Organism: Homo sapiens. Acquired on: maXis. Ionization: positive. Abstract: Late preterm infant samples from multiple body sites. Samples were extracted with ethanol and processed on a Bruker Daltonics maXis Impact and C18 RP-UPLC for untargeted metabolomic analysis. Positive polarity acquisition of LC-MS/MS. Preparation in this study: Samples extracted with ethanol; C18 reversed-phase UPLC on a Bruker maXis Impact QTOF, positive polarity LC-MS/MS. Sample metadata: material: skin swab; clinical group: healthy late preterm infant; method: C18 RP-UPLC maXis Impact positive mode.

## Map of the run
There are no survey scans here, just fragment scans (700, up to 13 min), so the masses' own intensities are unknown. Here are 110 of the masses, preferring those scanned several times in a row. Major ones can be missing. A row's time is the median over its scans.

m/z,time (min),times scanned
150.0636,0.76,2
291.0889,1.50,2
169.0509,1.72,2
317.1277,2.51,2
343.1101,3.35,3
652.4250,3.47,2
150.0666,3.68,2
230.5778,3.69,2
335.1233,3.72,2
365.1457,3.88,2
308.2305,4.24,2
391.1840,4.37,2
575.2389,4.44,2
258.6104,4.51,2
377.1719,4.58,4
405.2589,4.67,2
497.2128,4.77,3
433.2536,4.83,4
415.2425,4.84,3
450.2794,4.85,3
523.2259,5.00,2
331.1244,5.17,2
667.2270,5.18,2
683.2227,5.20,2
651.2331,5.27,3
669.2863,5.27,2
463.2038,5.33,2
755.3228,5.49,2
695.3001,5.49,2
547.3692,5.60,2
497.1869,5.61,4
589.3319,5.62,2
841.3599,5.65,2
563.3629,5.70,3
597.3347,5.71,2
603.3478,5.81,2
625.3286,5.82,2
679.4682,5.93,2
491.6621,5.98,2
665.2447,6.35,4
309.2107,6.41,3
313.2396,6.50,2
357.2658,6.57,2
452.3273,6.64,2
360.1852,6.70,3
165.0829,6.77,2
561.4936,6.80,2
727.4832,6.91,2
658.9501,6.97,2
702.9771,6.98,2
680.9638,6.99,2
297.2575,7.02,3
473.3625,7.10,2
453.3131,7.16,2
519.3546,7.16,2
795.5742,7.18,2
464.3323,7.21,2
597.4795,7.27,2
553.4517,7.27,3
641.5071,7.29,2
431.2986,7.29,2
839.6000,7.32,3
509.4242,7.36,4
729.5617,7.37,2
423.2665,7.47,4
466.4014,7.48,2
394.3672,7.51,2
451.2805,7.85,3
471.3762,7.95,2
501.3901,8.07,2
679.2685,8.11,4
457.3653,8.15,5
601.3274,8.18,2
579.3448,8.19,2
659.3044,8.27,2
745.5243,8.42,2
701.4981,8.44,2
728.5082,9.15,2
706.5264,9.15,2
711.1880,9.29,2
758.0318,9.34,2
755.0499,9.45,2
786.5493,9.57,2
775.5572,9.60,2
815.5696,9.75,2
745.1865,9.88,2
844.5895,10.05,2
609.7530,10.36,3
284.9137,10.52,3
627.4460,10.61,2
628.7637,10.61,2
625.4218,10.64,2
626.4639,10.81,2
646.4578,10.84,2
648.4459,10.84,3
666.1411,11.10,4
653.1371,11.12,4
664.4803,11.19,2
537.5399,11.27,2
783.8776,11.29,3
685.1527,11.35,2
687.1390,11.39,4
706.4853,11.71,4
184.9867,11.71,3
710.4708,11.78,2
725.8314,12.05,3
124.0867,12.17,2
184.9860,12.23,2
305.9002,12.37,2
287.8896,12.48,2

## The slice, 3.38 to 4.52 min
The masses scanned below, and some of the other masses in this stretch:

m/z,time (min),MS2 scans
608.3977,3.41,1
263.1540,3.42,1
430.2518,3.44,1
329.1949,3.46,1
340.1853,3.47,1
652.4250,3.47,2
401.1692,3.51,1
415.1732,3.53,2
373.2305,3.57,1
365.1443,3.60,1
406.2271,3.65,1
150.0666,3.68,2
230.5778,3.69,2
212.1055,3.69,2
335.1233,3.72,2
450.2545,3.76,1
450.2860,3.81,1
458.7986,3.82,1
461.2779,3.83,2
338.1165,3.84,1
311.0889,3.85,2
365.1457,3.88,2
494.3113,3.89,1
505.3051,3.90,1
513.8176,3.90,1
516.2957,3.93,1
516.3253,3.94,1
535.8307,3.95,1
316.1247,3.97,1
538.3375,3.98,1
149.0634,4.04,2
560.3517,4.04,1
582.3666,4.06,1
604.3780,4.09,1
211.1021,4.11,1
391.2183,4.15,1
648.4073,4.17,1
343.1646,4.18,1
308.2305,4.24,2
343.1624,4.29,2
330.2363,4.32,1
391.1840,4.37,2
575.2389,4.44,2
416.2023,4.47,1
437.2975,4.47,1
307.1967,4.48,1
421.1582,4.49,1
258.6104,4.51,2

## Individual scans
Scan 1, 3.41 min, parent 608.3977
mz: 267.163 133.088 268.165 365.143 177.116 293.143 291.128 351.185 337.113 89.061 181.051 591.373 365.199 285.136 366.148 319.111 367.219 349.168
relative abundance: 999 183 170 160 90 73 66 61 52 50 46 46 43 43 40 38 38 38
Candidate ion formulas, none certain: C37H54NO6+, score 0.17. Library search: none.

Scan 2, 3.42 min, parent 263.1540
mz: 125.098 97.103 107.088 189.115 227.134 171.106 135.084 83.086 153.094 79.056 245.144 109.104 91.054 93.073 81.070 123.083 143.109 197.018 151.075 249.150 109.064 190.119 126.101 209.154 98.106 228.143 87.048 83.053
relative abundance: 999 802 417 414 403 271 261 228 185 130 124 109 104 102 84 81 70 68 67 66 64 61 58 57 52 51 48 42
Mass differences fit H2O to 245.144, 2 H2O to 227.134. Fragments with one fitting formula: 125.098 C8H13O+, 107.088 C8H11+, 97.103 C7H13+, 83.086 C6H11+, 79.056 C6H7+. No formula scored well. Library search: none.

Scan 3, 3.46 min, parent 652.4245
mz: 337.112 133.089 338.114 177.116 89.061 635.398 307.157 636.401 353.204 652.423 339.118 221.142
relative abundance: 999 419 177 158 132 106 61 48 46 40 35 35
Mass differences fit NH3 to 635.398. Fragments with one fitting formula: 89.061 C4H9O2+. No formula scored well. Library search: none.

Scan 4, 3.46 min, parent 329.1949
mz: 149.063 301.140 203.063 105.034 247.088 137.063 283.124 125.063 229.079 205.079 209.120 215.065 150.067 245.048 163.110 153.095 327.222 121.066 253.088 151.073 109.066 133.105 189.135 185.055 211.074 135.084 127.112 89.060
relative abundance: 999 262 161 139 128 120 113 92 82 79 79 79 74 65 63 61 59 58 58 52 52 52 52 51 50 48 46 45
Tentative composition C17H29O6+. Another ion of the same compound would help confirm this. Much of the strong signal is not assigned to this ion.

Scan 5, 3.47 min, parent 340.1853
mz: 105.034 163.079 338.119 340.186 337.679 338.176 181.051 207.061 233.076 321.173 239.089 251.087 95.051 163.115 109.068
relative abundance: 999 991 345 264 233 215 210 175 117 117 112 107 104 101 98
Tentative composition C19H27NNaO3+. Another ion of the same compound would help confirm this. Much of the strong signal is not assigned to this ion.

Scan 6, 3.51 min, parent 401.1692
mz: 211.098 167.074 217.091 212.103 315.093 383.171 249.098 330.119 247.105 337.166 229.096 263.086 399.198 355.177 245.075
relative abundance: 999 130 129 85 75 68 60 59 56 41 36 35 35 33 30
Candidate ion formulas, none certain: C21H25N2O6+, score 0.11. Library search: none.

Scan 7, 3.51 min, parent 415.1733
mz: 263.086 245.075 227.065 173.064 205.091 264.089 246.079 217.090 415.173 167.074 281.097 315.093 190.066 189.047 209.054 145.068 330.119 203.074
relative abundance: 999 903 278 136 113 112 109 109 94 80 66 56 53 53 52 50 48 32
Candidate ion formulas, none certain: C19H31N2O4S2+, score 0.08. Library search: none.

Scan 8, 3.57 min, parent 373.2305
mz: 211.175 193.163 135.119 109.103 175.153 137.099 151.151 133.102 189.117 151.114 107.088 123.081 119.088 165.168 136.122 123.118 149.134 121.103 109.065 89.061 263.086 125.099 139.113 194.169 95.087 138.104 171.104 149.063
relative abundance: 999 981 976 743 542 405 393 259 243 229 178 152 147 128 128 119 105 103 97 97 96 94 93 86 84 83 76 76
Mass differences fit C6H10O5 to 211.175. Fragments with one fitting formula: 149.134 C11H17+, 135.119 C10H15+, 123.118 C9H15+, 121.103 C9H13+, 109.103 C8H13+, 95.087 C7H11+, 89.061 C4H9O2+. No formula scored well. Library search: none.

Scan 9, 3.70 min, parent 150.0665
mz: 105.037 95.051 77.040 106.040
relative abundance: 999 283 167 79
Likely formula C7H7N3O ([M+H]+, ion C7H8N3O+). Much of the strong signal is not assigned to this ion.

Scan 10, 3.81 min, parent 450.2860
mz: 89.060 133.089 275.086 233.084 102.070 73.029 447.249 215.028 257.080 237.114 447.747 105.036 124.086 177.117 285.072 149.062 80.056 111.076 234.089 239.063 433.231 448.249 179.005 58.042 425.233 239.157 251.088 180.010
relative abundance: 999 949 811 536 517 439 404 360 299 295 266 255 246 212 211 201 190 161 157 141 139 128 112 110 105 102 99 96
Fragments with one fitting formula: 89.060 C4H9O2+, 73.029 C3H5O2+. No formula scored well. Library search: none.

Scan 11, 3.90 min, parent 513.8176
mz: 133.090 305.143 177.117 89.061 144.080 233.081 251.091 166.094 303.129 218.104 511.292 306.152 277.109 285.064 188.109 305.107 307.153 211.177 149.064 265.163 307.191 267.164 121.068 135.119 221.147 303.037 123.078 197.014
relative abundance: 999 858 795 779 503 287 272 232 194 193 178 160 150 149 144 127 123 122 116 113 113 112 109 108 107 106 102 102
Fragments with one fitting formula: 135.119 C10H15+, 89.061 C4H9O2+. No formula scored well. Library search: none.

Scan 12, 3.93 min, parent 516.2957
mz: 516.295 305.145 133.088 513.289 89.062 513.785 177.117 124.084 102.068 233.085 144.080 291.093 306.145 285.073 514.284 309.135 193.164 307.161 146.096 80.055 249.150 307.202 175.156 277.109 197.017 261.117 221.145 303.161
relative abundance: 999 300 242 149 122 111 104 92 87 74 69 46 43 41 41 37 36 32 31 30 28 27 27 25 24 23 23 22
Tentatively Taurocholic acid, CC(CCC(=O)NCCS(=O)(=O)O)C1CCC2C3C(O)CC4CC(O)CCC4(C)C3CC(O)C12C or a related isomer (C26H45NO7S, [M+H]+). A better scan would help confirm this. Confidence 0.50.
Fragment ions: 516.295: C26H46NO7S+ precursor; 305.145: C14H25O5S+; 303.161: C15H27O4S+; 291.093: C12H19O6S+; 261.117: C12H21O4S+; 233.085: C10H17O4S+; 146.096: C10H12N+; 144.080: C10H10N+

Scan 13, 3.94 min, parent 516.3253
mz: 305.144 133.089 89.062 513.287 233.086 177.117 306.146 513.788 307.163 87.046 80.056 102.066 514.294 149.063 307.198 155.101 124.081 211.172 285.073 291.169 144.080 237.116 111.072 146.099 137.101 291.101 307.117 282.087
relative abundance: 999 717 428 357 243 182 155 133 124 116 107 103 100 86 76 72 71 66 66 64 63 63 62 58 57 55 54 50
Fragments with one fitting formula: 89.062 C4H9O2+, 87.046 C4H7O2+. No formula scored well. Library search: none.

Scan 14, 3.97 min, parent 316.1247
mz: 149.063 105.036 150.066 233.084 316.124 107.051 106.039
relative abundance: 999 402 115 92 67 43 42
Tentative composition C18H19O5+. The selected precursor is its M+1 isotope peak.

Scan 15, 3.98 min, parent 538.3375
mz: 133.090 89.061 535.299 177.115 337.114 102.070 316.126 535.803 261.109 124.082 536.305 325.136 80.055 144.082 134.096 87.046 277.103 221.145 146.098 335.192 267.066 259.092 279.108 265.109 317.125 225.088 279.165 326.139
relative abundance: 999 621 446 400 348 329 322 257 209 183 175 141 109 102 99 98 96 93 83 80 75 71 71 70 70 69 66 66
Fragments with one fitting formula: 89.061 C4H9O2+, 87.046 C4H7O2+. No formula scored well. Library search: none.

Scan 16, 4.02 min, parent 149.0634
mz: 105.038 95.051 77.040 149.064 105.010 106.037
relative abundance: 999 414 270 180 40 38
Candidate ion formulas, none certain: C6H13O2S+, score 0.55. Under C6H13O2S+: assigned product ions: 105.038 C4H9OS+, 95.051 C6H7O+, 77.040 C6H5+. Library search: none.

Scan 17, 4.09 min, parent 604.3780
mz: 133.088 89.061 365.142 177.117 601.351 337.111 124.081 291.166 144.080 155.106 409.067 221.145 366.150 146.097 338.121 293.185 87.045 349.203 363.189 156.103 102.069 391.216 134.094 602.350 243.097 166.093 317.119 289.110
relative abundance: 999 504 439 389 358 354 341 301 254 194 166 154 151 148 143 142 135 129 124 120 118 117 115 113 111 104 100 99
Fragments with one fitting formula: 89.061 C4H9O2+, 87.045 C4H7O2+. No formula scored well. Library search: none.

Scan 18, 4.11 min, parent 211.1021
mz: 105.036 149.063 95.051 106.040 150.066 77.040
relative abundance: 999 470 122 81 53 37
Candidate ion formulas, none certain: C8H19O4S+, score 0.17. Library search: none.

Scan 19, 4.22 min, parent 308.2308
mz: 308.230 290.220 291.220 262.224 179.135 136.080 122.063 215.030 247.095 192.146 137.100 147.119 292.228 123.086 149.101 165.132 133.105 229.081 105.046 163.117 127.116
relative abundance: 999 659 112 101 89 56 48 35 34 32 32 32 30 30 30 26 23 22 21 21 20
Mass differences fit H2O to 290.220, CH2O2 to 262.224. Candidate ion formulas, none certain: C17H30N3O2+, score 0.26. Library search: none.

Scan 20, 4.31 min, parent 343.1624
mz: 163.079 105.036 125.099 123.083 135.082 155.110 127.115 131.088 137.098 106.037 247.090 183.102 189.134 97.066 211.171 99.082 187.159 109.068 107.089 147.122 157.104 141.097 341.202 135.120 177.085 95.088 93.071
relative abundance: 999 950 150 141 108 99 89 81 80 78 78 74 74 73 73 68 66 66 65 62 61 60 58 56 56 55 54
Fragments with one fitting formula: 137.098 C9H13O+, 123.083 C8H11O+, 93.071 C7H9+. No formula scored well. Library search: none.

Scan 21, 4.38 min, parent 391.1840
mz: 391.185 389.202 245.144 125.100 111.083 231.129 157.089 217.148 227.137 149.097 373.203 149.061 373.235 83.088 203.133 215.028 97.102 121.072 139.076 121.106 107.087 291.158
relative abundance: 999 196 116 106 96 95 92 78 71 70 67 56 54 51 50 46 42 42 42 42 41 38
Fragments with one fitting formula: 107.087 C8H11+, 97.102 C7H13+. No formula scored well. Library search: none.

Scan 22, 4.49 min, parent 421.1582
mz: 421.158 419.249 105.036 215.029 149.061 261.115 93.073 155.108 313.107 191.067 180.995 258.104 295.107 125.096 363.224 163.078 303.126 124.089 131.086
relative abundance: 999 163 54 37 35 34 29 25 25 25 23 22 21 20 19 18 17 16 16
Tentative composition C23H26NaO6+. Another ion of the same compound would help confirm this.

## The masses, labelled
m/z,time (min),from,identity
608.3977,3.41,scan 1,unlabelled
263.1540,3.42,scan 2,unlabelled
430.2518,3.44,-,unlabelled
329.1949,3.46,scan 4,tentatively C17H29O6+ (the spectrum may be mixed)
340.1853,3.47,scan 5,tentatively C19H27NNaO3+ (the spectrum may be mixed)
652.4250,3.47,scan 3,unlabelled
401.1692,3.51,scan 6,unlabelled
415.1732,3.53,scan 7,unlabelled
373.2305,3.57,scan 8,unlabelled
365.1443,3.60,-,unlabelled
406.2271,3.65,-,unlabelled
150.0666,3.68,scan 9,probably C7H7N3O [M+H]+ (the spectrum may be mixed)
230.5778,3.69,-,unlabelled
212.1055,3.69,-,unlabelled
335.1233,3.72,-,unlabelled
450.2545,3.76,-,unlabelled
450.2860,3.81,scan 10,unlabelled
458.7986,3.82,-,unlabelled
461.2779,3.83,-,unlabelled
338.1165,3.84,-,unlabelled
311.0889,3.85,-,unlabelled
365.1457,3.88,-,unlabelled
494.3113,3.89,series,"likely a PEG-type polymer or detergent, one of a series with steps of C2H4O"
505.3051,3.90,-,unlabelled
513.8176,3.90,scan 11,unlabelled
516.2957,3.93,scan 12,"tentatively Taurocholic acid or an isomer, C26H45NO7S [M+H]+"
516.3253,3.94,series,"likely a PEG-type polymer or detergent, one of a series with steps of C2H4O"
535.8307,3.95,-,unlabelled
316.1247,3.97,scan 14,perhaps an isotope peak of C18H19O5+
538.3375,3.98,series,"likely a PEG-type polymer or detergent, one of a series with steps of C2H4O"
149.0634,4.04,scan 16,unlabelled
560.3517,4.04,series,"likely a PEG-type polymer or detergent, one of a series with steps of C2H4O"
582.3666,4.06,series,"likely a PEG-type polymer or detergent, one of a series with steps of C2H4O"
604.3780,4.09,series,"likely a PEG-type polymer or detergent, one of a series with steps of C2H4O"
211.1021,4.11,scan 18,unlabelled
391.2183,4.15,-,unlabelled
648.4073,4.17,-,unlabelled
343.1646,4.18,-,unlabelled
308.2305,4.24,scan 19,unlabelled
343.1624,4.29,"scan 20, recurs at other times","unlabelled (perhaps background, or a peak's tail)"
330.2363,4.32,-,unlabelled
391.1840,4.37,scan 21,unlabelled
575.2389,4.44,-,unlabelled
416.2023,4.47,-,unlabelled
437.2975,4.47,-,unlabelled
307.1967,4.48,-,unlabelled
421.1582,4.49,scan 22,tentatively C23H26NaO6+
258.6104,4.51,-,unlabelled